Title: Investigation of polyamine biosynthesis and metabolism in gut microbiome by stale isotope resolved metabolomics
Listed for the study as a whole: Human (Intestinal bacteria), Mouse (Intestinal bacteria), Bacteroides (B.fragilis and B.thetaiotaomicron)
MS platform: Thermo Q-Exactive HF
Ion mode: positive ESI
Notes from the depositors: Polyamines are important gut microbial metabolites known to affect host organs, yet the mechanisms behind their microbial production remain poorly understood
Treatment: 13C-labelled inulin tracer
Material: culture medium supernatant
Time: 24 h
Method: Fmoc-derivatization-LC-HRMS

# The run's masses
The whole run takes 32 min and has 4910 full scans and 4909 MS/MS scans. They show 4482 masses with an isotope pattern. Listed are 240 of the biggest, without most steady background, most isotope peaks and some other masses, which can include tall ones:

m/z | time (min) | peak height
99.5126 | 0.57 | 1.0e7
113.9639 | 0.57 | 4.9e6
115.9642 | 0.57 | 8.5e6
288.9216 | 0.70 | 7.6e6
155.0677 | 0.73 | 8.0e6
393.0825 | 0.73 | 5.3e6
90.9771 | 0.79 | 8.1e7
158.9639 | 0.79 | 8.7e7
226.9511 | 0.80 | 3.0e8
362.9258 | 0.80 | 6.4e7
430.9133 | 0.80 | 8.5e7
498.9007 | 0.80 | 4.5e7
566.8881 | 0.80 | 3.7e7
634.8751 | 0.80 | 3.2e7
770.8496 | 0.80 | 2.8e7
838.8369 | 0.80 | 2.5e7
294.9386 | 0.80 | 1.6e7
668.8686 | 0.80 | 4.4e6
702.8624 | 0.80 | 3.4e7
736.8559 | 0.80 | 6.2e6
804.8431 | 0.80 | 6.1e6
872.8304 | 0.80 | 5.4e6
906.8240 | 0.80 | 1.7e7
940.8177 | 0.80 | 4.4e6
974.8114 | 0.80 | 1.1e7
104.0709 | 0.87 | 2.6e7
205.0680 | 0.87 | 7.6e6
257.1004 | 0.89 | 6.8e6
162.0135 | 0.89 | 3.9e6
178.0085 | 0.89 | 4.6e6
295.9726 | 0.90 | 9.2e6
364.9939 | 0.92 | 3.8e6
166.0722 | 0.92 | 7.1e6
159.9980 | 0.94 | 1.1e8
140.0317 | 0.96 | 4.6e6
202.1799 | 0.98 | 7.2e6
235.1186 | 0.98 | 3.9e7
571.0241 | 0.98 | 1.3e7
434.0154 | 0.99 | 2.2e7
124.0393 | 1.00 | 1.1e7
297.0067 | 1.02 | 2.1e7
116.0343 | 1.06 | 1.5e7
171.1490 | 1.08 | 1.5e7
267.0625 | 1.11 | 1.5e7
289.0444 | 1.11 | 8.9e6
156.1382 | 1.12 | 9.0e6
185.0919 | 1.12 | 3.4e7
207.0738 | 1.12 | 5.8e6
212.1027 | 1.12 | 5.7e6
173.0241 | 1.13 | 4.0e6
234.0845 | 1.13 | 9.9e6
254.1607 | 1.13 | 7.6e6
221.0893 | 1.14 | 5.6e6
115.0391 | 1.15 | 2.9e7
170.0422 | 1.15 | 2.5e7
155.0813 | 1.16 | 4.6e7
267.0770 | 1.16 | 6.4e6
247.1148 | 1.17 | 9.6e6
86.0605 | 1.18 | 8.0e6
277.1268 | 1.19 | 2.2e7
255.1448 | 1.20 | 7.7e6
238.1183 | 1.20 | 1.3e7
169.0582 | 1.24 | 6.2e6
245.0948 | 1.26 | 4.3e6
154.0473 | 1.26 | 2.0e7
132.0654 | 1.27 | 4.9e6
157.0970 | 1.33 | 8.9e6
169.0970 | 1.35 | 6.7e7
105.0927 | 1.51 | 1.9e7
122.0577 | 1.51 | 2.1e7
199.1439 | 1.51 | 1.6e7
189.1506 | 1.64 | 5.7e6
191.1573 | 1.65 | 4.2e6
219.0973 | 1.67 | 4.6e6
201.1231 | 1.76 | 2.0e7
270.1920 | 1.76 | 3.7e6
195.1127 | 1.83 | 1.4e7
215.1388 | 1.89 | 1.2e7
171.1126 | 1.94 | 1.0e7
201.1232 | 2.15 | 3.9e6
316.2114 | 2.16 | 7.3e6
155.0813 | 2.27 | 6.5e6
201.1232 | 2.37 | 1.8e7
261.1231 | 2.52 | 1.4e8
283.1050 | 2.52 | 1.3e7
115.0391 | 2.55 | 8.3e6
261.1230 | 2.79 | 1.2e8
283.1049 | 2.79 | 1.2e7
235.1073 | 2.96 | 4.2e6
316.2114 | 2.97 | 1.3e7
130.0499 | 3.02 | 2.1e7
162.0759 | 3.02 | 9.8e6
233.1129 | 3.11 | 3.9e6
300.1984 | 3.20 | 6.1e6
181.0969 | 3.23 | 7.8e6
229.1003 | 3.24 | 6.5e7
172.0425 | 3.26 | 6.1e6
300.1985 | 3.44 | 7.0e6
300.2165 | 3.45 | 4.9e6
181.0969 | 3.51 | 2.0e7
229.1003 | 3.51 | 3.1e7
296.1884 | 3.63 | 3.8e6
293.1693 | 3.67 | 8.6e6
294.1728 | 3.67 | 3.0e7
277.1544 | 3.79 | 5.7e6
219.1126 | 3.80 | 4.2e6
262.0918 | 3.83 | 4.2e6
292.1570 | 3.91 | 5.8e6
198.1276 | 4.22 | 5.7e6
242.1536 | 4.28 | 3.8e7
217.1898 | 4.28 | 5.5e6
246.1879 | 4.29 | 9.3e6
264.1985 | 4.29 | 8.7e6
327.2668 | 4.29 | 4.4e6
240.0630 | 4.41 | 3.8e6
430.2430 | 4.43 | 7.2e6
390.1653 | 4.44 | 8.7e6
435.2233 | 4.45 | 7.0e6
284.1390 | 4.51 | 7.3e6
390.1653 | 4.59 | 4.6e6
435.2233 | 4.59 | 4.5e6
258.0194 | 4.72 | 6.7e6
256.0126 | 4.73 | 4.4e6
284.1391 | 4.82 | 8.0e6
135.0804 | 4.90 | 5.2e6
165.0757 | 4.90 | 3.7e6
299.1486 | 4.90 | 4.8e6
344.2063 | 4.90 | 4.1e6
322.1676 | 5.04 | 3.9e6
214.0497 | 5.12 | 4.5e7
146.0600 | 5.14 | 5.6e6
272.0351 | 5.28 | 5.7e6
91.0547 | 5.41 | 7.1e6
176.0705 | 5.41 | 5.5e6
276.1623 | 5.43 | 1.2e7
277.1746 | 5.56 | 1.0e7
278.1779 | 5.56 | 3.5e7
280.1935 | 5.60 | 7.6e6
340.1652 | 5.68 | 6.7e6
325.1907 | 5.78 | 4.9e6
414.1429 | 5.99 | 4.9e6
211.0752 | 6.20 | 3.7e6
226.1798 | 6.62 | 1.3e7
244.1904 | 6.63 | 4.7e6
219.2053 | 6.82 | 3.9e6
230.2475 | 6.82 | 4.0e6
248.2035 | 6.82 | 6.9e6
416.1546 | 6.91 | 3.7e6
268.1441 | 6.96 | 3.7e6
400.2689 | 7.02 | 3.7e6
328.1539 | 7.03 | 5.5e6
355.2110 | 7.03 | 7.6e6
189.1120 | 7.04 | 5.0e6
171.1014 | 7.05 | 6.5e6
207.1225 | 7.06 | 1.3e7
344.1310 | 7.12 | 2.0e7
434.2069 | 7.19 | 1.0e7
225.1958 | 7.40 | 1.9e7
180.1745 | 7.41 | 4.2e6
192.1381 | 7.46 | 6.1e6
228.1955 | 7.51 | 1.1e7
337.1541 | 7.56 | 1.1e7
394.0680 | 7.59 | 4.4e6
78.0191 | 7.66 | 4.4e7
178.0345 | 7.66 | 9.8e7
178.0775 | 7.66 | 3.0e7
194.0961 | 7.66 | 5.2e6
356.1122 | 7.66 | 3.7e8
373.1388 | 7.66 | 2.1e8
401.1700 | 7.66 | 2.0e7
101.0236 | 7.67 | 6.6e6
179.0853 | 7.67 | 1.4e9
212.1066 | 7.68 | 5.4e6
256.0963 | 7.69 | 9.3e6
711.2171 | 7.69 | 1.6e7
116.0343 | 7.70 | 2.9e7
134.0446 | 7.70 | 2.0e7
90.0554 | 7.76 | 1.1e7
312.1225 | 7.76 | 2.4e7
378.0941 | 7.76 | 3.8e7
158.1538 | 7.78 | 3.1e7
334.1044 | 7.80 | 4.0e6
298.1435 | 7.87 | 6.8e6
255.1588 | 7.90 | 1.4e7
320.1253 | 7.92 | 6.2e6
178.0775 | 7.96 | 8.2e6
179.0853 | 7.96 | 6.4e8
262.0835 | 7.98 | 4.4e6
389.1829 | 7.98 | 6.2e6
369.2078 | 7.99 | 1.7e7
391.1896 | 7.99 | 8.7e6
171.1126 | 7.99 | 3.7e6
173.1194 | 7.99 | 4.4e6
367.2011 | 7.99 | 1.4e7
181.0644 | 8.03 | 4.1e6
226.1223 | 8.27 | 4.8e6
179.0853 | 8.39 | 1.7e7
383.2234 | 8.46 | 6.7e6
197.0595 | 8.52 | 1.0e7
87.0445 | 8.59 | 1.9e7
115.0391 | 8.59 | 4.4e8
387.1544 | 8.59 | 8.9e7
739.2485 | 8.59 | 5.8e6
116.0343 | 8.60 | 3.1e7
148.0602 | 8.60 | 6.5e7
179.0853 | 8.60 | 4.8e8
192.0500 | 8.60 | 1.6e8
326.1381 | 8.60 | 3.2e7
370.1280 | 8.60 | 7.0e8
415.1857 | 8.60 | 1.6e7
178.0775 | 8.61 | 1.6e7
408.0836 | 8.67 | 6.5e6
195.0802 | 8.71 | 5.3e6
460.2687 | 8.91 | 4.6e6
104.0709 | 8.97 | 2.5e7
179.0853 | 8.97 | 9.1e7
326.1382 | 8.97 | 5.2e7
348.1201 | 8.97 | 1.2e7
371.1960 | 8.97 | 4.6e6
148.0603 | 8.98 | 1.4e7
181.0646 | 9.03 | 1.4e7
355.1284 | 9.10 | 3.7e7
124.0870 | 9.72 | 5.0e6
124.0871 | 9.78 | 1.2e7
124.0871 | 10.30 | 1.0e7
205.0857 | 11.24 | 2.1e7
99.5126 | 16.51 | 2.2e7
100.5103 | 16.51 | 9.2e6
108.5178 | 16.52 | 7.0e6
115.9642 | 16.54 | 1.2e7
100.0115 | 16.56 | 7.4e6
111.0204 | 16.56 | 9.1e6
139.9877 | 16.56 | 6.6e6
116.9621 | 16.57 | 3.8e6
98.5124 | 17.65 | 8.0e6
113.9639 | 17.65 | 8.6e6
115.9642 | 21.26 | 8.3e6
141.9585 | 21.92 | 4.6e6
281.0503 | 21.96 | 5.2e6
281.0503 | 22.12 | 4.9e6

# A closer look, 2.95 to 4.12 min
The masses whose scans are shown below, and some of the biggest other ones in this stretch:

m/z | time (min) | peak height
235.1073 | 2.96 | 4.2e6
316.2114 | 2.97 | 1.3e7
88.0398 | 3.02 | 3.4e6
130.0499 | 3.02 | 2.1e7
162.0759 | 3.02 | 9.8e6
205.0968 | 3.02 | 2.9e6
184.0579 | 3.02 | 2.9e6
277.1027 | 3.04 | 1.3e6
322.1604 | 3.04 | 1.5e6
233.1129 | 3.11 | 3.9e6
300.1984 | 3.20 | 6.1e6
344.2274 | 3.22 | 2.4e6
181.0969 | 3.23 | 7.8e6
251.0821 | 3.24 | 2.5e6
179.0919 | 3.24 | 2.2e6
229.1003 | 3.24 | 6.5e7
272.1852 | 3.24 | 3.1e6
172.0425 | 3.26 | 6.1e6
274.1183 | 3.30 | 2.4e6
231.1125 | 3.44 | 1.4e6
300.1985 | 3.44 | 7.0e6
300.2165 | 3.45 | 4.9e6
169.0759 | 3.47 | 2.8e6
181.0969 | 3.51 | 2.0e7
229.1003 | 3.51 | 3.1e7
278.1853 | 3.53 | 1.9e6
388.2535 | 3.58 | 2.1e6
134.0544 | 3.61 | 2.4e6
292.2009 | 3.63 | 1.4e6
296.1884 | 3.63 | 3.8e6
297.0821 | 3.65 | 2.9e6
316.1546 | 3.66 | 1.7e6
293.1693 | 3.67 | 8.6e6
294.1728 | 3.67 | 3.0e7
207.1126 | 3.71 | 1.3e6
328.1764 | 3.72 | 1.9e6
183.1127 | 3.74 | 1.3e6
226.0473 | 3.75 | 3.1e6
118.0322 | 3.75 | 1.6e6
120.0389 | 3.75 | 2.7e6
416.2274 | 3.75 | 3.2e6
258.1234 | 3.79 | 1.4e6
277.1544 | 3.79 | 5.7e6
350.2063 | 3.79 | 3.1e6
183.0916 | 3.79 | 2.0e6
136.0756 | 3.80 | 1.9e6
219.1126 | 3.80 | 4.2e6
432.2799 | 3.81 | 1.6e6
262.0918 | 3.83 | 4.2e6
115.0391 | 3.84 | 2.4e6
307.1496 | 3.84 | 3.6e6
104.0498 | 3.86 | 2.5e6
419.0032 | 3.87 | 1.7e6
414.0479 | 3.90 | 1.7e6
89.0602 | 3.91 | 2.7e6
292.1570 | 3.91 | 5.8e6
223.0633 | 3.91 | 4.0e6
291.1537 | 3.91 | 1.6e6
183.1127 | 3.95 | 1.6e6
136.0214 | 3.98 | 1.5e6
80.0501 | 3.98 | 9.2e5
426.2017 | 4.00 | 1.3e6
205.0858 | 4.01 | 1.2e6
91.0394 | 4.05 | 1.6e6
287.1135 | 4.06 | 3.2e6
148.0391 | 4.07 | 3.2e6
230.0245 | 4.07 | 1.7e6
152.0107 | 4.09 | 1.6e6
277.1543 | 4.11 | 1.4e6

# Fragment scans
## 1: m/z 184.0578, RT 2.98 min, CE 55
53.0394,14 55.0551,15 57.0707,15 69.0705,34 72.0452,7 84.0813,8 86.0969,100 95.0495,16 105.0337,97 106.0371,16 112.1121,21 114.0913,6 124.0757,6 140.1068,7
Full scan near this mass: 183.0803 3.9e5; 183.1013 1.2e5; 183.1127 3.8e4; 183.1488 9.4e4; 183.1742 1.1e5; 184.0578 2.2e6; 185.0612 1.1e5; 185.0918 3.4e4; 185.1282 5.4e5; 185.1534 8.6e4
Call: Composition C6H11NNaO4+; not identified further. Another ion of the same compound would help confirm this. Much of the strong signal is not assigned to this ion.

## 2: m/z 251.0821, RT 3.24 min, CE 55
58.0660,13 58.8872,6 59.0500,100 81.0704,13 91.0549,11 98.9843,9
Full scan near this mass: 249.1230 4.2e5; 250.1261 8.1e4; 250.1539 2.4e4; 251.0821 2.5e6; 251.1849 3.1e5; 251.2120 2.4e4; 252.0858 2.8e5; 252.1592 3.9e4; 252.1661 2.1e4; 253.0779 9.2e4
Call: [M+Na]+ of C10H16N2O2S; a weak lead is cyclo(methionylpropyl), CSCCC1NC(=O)C2CCCN2C1=O or something close to it. Another ion of the same compound would help confirm this.
Peak assignments:
- 58.0660 C3H8N+
- 59.0500 C3H7O+
- 81.0704 C6H9+
- 91.0549 C7H7+

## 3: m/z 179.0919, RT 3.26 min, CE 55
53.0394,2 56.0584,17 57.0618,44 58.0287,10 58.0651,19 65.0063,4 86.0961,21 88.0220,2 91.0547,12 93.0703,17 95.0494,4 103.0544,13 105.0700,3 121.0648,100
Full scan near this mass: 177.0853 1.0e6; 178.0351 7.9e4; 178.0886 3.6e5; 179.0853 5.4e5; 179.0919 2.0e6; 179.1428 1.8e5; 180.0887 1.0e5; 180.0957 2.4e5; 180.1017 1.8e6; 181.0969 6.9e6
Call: Fragments with one fitting formula: 58.0287 C2H4NO+. No formula scored well. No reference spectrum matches.

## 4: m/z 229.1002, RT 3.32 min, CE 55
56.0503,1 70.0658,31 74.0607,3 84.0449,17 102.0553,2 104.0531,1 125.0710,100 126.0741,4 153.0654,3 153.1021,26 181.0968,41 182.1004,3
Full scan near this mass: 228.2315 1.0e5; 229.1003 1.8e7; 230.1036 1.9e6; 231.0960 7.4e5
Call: Elutes with scan 2, and together they fit one molecule, C10H16N2O2S, as [M+Na]+ there and [M+H]+ here. [M+H]+ of C10H16N2O2S; a weak lead is cyclo(methionylpropyl), CSCCC1NC(=O)C2CCCN2C1=O or something close to it.
Peak assignments:
- 70.0658 C4H8N+
- 84.0449 C4H6NO+
- 125.0710 C6H9N2O+
- 153.1021 C8H13N2O+
- 181.0968 C9H13N2O2+

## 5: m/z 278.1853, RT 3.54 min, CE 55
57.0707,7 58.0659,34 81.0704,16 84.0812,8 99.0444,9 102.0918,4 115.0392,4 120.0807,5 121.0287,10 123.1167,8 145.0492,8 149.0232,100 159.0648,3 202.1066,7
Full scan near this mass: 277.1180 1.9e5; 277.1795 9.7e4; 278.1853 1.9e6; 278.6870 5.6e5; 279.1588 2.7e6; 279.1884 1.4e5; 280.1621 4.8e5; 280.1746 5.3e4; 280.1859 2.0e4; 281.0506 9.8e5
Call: Fragments with one fitting formula: 123.1167 C9H15+, 120.0807 C8H10N+, 99.0444 C5H7O2+, 84.0812 C5H10N+, 81.0704 C6H9+. No formula scored well. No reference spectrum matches.

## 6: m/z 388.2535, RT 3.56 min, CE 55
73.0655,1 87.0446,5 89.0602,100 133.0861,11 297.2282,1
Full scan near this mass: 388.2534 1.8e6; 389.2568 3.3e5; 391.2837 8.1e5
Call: Likely Octaethylene glycol, OCCOCCOCCOCCOCCOCCOCCOCCO (C16H34O9, [M+NH4]+). Likely class: Organooxygen compounds.
Ranked candidates for C16H34O9 [M+NH4]+:
- Octaethylene glycol, OCCOCCOCCOCCOCCOCCOCCOCCO: 0.90
- other: 0.10
Peak assignments:
- 87.0446 C4H7O2+
- 89.0602 C4H9O2+ (*CCOCCO)
- 133.0861 C6H13O3+ (*CCOCCOCCO)

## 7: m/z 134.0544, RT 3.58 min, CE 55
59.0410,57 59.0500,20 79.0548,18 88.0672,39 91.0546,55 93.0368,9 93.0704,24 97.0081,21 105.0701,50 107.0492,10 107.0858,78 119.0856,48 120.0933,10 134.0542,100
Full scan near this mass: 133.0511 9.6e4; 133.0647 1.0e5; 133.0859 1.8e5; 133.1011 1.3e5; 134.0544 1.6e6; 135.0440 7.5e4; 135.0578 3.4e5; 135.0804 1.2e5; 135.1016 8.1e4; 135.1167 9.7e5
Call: No formula scored well. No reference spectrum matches.

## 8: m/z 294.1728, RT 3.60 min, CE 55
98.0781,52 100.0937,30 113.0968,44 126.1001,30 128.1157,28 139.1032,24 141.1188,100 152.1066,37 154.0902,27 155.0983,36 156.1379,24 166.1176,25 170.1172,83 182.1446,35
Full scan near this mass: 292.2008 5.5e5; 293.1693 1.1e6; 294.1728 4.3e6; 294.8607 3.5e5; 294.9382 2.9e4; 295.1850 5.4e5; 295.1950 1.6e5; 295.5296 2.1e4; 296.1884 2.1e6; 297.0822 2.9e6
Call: No formula scored well. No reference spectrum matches.

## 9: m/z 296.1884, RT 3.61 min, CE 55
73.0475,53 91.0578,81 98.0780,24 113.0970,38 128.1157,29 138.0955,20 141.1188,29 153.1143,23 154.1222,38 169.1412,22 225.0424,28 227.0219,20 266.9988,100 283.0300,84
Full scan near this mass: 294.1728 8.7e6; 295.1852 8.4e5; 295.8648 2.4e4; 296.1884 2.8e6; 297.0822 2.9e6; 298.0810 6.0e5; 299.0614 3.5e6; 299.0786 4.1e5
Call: No formula scored well. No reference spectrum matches.

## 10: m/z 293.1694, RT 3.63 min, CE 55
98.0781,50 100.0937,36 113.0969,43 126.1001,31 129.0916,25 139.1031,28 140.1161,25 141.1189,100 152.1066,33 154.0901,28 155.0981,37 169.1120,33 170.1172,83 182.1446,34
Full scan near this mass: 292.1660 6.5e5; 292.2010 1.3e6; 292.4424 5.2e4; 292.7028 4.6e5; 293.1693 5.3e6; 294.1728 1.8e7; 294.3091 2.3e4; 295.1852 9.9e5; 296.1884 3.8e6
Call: Fragments with one fitting formula: 129.0916 C7H13O2+. No formula scored well. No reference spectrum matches.

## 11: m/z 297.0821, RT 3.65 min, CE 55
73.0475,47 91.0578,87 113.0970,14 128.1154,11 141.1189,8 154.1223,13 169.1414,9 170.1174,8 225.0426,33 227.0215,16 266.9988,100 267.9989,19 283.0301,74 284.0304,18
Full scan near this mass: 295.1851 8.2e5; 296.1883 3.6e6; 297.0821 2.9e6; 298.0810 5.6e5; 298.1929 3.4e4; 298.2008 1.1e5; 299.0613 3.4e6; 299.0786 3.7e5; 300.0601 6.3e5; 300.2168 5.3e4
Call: Likely siloxane background ion.

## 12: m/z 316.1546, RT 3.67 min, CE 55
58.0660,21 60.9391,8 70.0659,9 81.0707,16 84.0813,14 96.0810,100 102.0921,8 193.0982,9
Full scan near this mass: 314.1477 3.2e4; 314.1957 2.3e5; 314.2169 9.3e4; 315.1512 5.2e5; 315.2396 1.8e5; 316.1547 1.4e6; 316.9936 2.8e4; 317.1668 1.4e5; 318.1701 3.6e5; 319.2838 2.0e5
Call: Fragments with one fitting formula: 96.0810 C6H10N+, 84.0813 C5H10N+. No formula scored well. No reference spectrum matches.

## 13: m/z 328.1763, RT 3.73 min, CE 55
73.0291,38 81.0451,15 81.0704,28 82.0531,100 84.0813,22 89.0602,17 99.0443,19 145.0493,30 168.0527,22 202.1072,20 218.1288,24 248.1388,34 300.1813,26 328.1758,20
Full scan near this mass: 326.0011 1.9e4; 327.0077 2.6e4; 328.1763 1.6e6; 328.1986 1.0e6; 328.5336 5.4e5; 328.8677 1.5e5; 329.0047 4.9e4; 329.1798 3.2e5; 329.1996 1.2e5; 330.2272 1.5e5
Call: Fragments with one fitting formula: 99.0443 C5H7O2+, 89.0602 C4H9O2+, 84.0813 C5H10N+, 81.0704 C6H9+, 81.0451 C4H5N2+. Possible markers: 89.0602 (polyethylene glycol unit), 84.0813 (lysine or pipecolate immonium). No formula scored well. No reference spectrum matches. The spectrum may be mixed.

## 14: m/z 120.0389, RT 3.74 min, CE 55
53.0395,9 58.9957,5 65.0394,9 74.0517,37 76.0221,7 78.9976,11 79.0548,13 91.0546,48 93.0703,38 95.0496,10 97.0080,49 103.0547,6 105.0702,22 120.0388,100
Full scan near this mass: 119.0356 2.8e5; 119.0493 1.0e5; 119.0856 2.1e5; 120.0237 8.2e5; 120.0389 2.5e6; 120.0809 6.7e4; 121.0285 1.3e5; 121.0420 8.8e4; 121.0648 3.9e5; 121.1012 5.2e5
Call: No formula scored well. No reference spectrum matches.

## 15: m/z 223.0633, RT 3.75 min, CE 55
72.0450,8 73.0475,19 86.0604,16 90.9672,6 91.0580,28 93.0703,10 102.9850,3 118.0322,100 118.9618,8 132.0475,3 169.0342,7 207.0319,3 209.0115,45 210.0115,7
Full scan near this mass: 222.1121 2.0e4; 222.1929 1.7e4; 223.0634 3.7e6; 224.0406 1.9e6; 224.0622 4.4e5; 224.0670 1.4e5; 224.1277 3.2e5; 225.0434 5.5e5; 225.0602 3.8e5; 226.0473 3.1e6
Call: Fragments with one fitting formula: 93.0703 C7H9+. No formula scored well. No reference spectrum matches.

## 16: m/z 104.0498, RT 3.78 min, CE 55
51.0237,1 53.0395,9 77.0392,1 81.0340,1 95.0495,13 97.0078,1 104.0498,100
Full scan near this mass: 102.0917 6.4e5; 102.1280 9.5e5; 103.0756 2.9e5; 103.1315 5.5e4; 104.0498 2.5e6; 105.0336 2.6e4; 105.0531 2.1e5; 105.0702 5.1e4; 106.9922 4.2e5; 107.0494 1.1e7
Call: Composition C7H6N+; not identified further.

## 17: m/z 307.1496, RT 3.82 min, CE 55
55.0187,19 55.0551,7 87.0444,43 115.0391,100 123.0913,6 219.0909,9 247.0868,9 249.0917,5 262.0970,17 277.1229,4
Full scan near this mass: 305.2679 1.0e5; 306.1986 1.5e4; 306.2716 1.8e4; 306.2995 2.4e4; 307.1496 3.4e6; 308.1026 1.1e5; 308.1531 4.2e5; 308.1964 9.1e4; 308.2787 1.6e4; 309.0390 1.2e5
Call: Fragments with one fitting formula: 115.0391 C5H7O3+, 87.0444 C4H7O2+. No formula scored well. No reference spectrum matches.

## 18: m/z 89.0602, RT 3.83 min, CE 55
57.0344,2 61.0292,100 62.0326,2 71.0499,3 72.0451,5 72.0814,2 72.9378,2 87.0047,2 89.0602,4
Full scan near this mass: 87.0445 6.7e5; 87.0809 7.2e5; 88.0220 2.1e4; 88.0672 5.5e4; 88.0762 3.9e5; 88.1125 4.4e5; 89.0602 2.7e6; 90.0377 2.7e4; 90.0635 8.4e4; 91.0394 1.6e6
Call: Ion C4H9O2+, likely [M+H]+ of C4H8O2; structure open.
Ranked candidates for C4H8O2 [M+H]+:
- Ethyl acetate, CCOC(C)=O: 0.41
- 2-methoxy-3-methyloxirane, COC1OC1C: 0.05
- 2-methyloxetan-2-ol, CC1(O)CCO1: 0.04
- other: 0.50
Peak assignments:
- 61.0292 C2H5O2+
- 89.0602 precursor

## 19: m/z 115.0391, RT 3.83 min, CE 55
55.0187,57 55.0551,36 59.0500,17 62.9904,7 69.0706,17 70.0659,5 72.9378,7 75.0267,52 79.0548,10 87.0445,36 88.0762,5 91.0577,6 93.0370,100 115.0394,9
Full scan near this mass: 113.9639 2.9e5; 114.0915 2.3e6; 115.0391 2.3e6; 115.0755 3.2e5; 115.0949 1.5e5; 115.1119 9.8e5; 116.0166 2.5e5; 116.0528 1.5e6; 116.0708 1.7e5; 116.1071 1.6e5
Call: Best ion formula, uncertain: C5H7O3+. The call may need more than this one scan.

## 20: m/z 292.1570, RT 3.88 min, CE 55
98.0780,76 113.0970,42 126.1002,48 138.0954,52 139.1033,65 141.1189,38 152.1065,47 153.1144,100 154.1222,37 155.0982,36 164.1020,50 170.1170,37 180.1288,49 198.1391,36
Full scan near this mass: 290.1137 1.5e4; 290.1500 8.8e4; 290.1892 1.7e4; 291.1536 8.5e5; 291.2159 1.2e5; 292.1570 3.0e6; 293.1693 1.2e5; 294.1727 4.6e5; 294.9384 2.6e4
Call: No formula scored well. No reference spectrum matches.

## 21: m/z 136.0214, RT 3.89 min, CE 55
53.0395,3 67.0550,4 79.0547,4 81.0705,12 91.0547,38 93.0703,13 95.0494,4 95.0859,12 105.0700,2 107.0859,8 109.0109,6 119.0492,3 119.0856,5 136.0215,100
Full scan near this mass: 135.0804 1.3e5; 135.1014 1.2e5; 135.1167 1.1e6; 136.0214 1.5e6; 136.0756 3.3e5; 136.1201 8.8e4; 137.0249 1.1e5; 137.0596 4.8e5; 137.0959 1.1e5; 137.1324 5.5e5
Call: Best ion formula, uncertain: C7H6NS+.

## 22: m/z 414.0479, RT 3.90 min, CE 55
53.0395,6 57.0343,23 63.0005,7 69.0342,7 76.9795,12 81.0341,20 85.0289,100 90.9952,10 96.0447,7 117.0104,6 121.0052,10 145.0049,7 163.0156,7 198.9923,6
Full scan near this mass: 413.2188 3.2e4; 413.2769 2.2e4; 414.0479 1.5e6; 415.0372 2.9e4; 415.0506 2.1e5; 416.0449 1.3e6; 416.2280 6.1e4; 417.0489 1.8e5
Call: Ion C12H23Cl3NO8+, likely [M+NH4]+ of C12H19Cl3O8; structure open. Likely class: Organooxygen compounds.
Ranked candidates for C12H19Cl3O8 [M+NH4]+:
- OCC1OC(CCl)(OC2OC(CCl)C(Cl)C(O)C2O)C(O)C1O: 0.07
- Sucralose, OCC1OC(OC2(CCl)OC(CCl)C(O)C2O)C(O)C(O)C1Cl: 0.05
- OC1C(CCl)OC(OC2(CCl)OC(CCl)C(O)C2O)C(O)C1O: 0.04
- other: 0.84
Peak assignments:
- 53.0395 C4H5+
- 57.0343 C3H5O+
- 63.0005 C2H4Cl+
- 69.0342 C4H5O+
- 76.9795 C2H2ClO+
- 81.0341 C5H5O+
- 85.0289 C4H5O2+
- 90.9952 C3H4ClO+
- 117.0104 C5H6ClO+
- 121.0052 C4H6ClO2+
- 145.0049 C6H6ClO2+
- 163.0156 C6H8ClO3+
- 198.9923 C6H9Cl2O3+

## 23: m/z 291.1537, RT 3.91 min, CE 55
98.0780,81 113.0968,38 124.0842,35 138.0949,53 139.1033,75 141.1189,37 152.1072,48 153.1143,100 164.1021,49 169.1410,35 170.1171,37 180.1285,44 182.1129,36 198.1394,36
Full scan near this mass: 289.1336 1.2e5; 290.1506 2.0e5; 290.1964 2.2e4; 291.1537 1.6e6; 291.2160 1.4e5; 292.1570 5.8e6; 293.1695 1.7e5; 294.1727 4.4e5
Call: Fragments with one fitting formula: 152.1072 C9H14NO+. No formula scored well. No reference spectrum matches.

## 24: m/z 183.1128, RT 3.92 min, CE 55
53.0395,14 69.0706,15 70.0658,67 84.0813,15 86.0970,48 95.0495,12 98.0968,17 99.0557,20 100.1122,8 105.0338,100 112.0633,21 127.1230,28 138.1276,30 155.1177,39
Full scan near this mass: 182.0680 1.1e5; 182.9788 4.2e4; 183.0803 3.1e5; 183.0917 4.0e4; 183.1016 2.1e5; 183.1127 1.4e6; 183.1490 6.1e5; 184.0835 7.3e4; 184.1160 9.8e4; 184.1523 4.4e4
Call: Ion C9H15N2O2+, likely [M+H]+ of C9H14N2O2; structure open.
Peak assignments:
- 53.0395 C4H5+
- 69.0706 C5H9+
- 70.0658 C4H8N+
- 84.0813 C5H10N+
- 86.0970 C5H12N+
- 95.0495 C6H7O+
- 98.0968 C6H12N+
- 99.0557 C4H7N2O+
- 100.1122 C6H14N+
- 105.0338 C7H5O+
- 127.1230 C7H15N2+
- 155.1177 C8H15N2O+

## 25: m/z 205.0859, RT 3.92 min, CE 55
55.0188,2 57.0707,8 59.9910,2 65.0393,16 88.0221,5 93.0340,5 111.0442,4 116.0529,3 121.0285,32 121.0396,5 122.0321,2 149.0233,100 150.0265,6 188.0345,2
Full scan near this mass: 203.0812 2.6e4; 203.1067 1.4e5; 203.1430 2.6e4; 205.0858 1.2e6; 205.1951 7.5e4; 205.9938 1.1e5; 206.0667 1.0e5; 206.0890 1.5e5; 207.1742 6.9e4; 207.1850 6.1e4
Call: [M+H-H2O]+ of C12H14O4; probably Monobutyl phthalate, CCCCOC(=O)c1ccccc1C(=O)O or a near isomer. Likely class: Benzene and substituted derivatives.
Ranked candidates for C12H14O4 [M+H-H2O]+:
- Monobutyl phthalate, CCCCOC(=O)c1ccccc1C(=O)O: 0.35
- other: 0.65
Peak assignments:
- 57.0707 C4H9+
- 65.0393 C5H5+
- 93.0340 C6H5O+
- 121.0285 C7H5O2+
- 149.0233 C8H5O3+

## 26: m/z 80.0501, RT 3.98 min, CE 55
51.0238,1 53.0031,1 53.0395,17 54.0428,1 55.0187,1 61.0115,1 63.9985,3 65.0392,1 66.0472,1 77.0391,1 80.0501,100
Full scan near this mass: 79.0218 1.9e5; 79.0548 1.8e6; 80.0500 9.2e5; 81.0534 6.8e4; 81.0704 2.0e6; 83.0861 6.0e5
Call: Neutral losses: HCN to 53.0395. No formula scored well. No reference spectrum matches.

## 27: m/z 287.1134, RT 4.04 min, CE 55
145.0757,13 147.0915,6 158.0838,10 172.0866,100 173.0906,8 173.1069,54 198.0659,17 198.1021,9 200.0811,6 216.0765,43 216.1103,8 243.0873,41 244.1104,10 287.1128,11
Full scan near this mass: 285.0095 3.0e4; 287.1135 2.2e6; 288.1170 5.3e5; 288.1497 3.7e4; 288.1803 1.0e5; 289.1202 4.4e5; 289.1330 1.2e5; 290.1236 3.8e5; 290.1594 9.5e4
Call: Likely 10-(2-hydroxyethyl)-7,8-dimethylbenzo[g]pteridine-2,4-dione, Cc1cc2nc3c(=O)[nH]c(=O)nc-3n(CCO)c2cc1C (C14H14N4O3, [M+H]+).
Ranked candidates for C14H14N4O3 [M+H]+:
- 10-(2-hydroxyethyl)-7,8-dimethylbenzo[g]pteridine-2,4-dione, Cc1cc2nc3c(=O)[nH]c(=O)nc-3n(CCO)c2cc1C: 0.77
- other: 0.23
Peak assignments:
- 145.0757 C9H9N2+
- 147.0915 C9H11N2+
- 158.0838 C10H10N2+•
- 172.0866 C10H10N3+
- 173.1069 C11H13N2+
- 198.0659 C11H8N3O+
- 198.1021 C12H12N3+
- 216.0765 C11H10N3O2+
- 243.0873 C12H11N4O2+
- 287.1128 precursor

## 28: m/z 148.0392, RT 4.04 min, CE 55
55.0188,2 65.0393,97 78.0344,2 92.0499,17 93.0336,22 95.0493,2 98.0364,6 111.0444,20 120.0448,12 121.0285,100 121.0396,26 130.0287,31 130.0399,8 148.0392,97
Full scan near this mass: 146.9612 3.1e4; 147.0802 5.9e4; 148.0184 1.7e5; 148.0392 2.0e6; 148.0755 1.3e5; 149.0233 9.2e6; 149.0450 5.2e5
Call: Neutral losses: H2O to 130.0287, HCN to 121.0285, CO to 120.0448. Fragments with one fitting formula: 111.0444 C6H7O2+, 93.0336 C6H5O+, 92.0499 C6H6N+. No formula scored well. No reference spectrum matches.

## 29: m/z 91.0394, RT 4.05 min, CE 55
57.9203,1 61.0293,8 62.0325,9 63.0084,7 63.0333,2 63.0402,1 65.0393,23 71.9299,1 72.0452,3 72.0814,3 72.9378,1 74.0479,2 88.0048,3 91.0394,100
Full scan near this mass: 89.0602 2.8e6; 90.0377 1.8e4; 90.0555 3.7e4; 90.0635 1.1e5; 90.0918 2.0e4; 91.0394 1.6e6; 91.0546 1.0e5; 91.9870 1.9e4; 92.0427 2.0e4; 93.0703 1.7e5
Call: Neutral losses: C2H4 to 63.0084, CH2O to 61.0293. No formula scored well. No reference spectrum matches.

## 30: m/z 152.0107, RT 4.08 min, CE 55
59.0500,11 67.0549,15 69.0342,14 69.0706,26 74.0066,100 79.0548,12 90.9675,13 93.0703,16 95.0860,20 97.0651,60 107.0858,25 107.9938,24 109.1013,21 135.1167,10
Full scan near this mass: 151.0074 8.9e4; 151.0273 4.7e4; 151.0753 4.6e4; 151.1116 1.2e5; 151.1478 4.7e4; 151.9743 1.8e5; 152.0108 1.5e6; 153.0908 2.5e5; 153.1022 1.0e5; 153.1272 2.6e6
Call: No formula scored well. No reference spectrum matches.

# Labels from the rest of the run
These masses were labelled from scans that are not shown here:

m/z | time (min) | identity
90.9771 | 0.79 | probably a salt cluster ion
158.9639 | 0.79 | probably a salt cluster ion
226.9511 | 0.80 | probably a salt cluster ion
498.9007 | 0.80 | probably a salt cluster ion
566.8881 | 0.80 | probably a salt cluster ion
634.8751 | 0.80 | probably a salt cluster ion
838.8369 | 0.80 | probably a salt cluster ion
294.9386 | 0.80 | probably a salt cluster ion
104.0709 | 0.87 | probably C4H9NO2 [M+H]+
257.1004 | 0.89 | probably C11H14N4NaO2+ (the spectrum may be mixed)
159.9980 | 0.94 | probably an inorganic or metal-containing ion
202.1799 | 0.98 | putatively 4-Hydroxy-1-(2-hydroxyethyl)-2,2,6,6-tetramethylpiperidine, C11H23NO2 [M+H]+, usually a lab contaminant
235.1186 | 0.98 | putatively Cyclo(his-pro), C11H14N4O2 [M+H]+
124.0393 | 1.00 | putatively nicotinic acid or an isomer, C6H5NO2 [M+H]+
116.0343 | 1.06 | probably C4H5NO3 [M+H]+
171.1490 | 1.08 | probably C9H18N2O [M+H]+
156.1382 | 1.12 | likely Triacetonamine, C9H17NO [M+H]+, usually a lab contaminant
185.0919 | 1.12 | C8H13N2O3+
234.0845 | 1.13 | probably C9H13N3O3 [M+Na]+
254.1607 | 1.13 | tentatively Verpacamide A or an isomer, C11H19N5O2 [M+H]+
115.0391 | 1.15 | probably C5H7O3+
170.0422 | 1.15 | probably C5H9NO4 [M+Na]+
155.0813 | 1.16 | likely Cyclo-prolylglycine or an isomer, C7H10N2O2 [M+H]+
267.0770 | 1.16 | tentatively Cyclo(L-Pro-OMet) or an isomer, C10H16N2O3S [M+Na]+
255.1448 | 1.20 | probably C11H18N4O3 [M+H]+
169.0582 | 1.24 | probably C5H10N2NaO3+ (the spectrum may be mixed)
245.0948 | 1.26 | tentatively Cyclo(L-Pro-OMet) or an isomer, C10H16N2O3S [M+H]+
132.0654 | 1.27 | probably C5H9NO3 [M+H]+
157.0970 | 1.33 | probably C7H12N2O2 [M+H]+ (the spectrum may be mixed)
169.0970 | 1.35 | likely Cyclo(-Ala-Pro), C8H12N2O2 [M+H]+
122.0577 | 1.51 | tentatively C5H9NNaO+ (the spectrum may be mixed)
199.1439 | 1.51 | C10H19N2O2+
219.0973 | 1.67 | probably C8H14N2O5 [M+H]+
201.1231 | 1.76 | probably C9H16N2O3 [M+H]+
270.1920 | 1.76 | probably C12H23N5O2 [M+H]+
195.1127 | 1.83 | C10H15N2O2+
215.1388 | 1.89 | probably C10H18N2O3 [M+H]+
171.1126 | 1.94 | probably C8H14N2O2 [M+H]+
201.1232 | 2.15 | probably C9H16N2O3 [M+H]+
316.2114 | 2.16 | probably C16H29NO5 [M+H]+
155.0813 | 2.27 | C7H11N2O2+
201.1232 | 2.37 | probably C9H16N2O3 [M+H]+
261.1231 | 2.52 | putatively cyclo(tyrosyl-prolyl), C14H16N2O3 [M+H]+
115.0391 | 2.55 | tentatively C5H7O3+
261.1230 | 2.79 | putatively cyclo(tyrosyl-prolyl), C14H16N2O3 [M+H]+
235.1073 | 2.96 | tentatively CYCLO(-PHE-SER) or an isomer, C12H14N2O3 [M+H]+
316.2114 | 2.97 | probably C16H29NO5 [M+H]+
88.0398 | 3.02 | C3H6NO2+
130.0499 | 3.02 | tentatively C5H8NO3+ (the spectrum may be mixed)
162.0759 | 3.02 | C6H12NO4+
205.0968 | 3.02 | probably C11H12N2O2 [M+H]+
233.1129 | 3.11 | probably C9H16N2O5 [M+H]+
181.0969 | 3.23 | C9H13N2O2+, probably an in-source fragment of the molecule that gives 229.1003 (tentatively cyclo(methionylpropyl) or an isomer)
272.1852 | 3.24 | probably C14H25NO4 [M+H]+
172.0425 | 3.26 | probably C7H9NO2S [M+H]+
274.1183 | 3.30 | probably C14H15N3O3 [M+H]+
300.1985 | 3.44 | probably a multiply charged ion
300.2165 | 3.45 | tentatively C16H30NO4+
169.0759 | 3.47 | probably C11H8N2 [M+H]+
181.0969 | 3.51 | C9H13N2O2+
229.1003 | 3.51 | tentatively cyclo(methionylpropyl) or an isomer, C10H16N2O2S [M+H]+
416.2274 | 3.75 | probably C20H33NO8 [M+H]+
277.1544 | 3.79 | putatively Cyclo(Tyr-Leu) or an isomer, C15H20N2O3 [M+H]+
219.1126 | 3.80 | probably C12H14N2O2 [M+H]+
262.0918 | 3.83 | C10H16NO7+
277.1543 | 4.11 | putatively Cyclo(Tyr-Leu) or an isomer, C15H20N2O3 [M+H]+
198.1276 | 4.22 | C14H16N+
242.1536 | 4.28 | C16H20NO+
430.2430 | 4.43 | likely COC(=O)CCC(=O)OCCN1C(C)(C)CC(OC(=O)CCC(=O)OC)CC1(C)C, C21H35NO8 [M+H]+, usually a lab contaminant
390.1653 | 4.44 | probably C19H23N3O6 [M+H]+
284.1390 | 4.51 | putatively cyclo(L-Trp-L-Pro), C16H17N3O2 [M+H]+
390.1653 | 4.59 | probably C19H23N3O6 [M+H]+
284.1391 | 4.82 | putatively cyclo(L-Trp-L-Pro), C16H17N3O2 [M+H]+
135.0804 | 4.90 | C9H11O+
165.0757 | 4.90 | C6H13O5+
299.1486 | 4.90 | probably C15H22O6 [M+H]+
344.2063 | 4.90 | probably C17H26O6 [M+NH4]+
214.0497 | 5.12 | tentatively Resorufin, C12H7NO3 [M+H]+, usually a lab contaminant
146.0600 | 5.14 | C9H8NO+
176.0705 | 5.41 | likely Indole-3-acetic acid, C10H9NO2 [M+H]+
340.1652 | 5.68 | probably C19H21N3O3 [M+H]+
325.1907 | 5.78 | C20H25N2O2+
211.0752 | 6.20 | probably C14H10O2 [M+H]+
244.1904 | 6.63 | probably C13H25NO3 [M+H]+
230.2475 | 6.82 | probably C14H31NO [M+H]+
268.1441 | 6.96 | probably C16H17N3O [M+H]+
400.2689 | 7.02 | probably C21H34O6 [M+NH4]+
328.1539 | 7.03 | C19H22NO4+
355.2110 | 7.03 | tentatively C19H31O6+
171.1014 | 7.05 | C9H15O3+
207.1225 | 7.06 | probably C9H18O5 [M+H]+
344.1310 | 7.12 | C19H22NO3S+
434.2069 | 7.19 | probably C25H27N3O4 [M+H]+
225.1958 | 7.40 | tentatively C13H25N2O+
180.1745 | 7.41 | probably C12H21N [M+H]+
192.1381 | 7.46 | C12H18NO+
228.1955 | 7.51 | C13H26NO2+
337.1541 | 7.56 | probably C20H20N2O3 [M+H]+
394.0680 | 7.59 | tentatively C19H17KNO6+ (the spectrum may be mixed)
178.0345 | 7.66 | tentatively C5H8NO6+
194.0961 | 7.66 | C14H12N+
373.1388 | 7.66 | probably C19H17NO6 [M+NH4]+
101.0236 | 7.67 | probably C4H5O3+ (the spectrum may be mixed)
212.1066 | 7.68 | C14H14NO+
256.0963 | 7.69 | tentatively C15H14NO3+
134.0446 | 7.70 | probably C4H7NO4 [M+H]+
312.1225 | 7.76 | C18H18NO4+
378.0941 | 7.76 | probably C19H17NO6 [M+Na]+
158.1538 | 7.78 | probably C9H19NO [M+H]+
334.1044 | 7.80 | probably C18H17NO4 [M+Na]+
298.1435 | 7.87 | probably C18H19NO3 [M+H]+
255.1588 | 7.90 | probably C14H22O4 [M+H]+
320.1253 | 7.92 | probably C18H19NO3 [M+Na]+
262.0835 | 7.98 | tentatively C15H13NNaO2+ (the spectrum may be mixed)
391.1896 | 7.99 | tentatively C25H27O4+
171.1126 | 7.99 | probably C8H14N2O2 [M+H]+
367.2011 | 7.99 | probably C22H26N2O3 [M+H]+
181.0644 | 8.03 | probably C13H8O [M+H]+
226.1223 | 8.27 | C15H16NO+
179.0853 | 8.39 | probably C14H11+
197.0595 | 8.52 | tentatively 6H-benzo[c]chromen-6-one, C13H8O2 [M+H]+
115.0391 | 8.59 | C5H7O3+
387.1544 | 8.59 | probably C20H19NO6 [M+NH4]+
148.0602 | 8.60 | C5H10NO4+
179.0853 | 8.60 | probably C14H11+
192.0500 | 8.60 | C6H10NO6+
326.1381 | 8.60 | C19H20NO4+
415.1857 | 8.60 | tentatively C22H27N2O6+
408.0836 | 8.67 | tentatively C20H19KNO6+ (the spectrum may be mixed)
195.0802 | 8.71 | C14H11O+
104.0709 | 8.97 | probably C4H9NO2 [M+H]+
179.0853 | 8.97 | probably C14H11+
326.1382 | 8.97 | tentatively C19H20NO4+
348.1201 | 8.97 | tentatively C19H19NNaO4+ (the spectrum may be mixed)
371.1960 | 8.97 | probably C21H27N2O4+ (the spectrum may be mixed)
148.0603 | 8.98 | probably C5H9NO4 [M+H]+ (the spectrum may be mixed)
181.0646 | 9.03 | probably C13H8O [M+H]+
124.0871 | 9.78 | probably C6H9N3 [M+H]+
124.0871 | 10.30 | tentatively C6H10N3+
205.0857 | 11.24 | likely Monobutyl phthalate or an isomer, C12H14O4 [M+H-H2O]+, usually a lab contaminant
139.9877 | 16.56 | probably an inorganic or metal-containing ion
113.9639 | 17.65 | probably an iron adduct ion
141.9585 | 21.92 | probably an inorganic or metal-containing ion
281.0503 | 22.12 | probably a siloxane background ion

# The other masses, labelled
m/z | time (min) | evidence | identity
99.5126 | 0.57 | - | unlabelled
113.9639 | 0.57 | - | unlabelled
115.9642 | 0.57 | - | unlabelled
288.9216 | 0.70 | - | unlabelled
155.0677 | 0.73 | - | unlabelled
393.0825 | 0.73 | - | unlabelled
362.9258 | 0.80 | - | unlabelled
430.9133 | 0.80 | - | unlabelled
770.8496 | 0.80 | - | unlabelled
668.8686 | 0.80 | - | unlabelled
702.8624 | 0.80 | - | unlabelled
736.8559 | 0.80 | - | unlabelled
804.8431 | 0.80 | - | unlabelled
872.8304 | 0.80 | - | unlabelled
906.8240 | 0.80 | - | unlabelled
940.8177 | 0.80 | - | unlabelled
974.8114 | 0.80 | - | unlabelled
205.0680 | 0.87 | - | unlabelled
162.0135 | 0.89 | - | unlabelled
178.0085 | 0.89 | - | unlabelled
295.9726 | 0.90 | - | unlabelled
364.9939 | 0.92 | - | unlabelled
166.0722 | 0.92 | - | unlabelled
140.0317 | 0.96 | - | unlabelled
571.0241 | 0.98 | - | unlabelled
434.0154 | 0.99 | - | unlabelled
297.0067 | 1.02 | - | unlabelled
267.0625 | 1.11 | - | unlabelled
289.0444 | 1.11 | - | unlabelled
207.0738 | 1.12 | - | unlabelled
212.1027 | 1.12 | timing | probably [M+H]+ of the molecule that gives 234.0845 (C9H13N3O3)
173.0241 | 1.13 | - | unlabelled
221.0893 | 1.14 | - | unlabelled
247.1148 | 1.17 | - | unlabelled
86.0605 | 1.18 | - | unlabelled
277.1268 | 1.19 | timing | probably [M+Na]+ of the molecule that gives 255.1448 (C11H18N4O3)
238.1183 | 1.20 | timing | probably [M+H-NH3]+ of the molecule that gives 255.1448 (C11H18N4O3)
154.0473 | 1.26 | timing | probably [M+Na]+ of the molecule that gives 132.0654 (C5H9NO3)
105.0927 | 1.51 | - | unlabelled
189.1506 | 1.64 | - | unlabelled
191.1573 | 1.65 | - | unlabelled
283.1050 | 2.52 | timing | probably [M+Na]+ of the molecule that gives 261.1231 (putatively cyclo(tyrosyl-prolyl))
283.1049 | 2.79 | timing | probably [M+Na]+ of the molecule that gives 261.1230 (putatively cyclo(tyrosyl-prolyl))
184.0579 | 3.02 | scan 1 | probably C6H11NNaO4+ (the spectrum may be mixed)
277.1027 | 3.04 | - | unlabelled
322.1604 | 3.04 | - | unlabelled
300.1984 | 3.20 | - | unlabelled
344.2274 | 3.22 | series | probably a PEG-type polymer or detergent, in a series 44.026 Da apart in neutral mass
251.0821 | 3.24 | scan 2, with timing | probably [M+Na]+ of the molecule that gives 229.1003 (tentatively cyclo(methionylpropyl) or an isomer)
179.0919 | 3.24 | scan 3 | unlabelled
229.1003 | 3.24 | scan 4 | tentatively cyclo(methionylpropyl) or an isomer, C10H16N2O2S [M+H]+
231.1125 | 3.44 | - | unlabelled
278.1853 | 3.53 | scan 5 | unlabelled
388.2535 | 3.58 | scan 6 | likely Octaethylene glycol, C16H34O9 [M+NH4]+, usually a lab contaminant
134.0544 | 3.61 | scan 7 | unlabelled
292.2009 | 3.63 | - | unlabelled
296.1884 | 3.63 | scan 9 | unlabelled
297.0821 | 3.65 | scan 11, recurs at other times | probably a siloxane background ion (perhaps background, or a peak's tail)
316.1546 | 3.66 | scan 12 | unlabelled
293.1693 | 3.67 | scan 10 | unlabelled
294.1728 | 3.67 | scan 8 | unlabelled
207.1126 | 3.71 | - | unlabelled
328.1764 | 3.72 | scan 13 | unlabelled
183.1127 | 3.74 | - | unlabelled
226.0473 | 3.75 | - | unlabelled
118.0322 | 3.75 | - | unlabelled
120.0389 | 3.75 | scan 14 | unlabelled
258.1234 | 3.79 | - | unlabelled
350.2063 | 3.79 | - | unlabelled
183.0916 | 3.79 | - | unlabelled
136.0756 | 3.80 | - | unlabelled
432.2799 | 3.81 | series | probably a PEG-type polymer or detergent, in a series 44.026 Da apart in neutral mass
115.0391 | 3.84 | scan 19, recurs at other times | tentatively C5H7O3+ (perhaps background, or a peak's tail)
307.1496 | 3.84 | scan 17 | unlabelled
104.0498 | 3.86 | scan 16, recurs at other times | probably C7H6N+ (perhaps background, or a peak's tail)
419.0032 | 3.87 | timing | probably [M+Na]+ of the molecule that gives 414.0479 (C12H19Cl3O8)
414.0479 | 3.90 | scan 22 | probably C12H19Cl3O8 [M+NH4]+
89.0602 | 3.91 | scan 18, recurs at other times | probably C4H8O2 [M+H]+ (perhaps background, or a peak's tail)
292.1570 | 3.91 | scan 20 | unlabelled
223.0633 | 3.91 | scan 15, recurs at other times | unlabelled (perhaps background, or a peak's tail)
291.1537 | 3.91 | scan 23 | unlabelled
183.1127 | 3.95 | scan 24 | probably C9H14N2O2 [M+H]+
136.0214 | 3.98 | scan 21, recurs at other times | tentatively C7H6NS+ (perhaps background, or a peak's tail)
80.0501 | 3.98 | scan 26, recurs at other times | unlabelled (perhaps background, or a peak's tail)
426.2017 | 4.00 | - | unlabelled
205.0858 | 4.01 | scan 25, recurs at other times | likely Monobutyl phthalate or an isomer, C12H14O4 [M+H-H2O]+, usually a lab contaminant (perhaps background, or a peak's tail)
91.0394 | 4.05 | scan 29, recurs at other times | unlabelled (perhaps background, or a peak's tail)
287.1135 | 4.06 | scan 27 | likely 10-(2-hydroxyethyl)-7,8-dimethylbenzo[g]pteridine-2,4-dione, C14H14N4O3 [M+H]+
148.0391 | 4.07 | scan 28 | unlabelled
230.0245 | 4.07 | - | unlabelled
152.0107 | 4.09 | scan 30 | unlabelled
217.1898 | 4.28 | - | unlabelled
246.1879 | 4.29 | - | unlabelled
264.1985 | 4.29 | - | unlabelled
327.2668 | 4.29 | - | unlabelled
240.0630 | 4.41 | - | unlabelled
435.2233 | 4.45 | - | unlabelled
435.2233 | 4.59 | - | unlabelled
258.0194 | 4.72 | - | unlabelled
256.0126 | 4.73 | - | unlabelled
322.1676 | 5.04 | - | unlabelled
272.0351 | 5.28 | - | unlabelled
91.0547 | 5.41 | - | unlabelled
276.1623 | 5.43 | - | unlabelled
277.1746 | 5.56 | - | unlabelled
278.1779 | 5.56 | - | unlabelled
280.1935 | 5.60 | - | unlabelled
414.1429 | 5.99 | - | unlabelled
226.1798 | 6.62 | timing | probably [M+H-H2O]+ of the molecule that gives 244.1904 (C13H25NO3)
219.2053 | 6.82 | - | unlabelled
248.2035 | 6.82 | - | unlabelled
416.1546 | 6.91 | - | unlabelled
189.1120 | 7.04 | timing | probably [M+H-H2O]+ of the molecule that gives 207.1225 (C9H18O5)
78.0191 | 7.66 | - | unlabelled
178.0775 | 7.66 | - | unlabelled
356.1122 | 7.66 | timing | probably [M+H]+ of the molecule that gives 373.1388 (C19H17NO6)
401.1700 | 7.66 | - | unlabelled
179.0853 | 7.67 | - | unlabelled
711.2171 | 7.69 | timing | probably [2M+H]+ of the molecule that gives 373.1388 (C19H17NO6)
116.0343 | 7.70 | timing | probably [M+H-H2O]+ of the molecule that gives 134.0446 (C4H7NO4)
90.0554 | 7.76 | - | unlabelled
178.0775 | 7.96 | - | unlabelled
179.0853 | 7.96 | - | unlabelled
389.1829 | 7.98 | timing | probably [M+Na]+ of the molecule that gives 367.2011 (C22H26N2O3)
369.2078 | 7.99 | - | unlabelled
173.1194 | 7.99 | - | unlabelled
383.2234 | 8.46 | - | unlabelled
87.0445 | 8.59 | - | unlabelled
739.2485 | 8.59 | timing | probably [2M+H]+ of the molecule that gives 387.1544 (C20H19NO6)
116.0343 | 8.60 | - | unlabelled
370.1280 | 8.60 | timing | probably [M+H]+ of the molecule that gives 387.1544 (C20H19NO6)
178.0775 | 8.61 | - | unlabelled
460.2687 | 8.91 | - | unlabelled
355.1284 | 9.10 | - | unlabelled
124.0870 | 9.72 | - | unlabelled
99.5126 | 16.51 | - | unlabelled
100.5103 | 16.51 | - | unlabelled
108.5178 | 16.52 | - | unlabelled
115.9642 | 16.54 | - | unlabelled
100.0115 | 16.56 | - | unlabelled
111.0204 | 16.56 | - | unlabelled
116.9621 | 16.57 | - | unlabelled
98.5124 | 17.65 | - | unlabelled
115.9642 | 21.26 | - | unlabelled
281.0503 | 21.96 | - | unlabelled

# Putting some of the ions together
- At 1.13 min, 2 masses probably come from one molecule, C9H13N3O3: 234.0845 [M+Na]+ and 212.1027 [M+H]+.
- At 1.20 min, 3 masses probably come from one molecule, C11H18N4O3: 255.1448 [M+H]+, 277.1268 [M+Na]+ and 238.1183 [M+H-NH3]+.
- At 1.27 min, 2 masses probably come from one molecule, C5H9NO3: 132.0654 [M+H]+ and 154.0473 [M+Na]+.
- At 2.52 min, 2 masses probably come from one molecule, putatively cyclo(tyrosyl-prolyl) (C14H16N2O3): 261.1231 [M+H]+ and 283.1050 [M+Na]+.
- At 2.79 min, 2 masses probably come from one molecule, putatively cyclo(tyrosyl-prolyl) (C14H16N2O3): 261.1230 [M+H]+ and 283.1049 [M+Na]+.
- At 3.24 min, 3 masses probably come from one molecule, tentatively cyclo(methionylpropyl) or an isomer (C10H16N2O2S): 229.1003 [M+H]+, 251.0821 [M+Na]+ and 181.0969 fragment.
- At 3.90 min, 2 masses probably come from one molecule, C12H19Cl3O8: 414.0479 [M+NH4]+ and 419.0032 [M+Na]+.
- At 6.63 min, 2 masses probably come from one molecule, C13H25NO3: 244.1904 [M+H]+ and 226.1798 [M+H-H2O]+.
- At 7.06 min, 2 masses probably come from one molecule, C9H18O5: 207.1225 [M+H]+ and 189.1120 [M+H-H2O]+.
- At 7.66 min, 3 masses probably come from one molecule, C19H17NO6: 373.1388 [M+NH4]+, 356.1122 [M+H]+ and 711.2171 [2M+H]+.
- At 7.70 min, 2 masses probably come from one molecule, C4H7NO4: 134.0446 [M+H]+ and 116.0343 [M+H-H2O]+.
- At 7.99 min, 2 masses probably come from one molecule, C22H26N2O3: 367.2011 [M+H]+ and 389.1829 [M+Na]+.
- At 8.59 min, 3 masses probably come from one molecule, C20H19NO6: 387.1544 [M+NH4]+, 370.1280 [M+H]+ and 739.2485 [2M+H]+.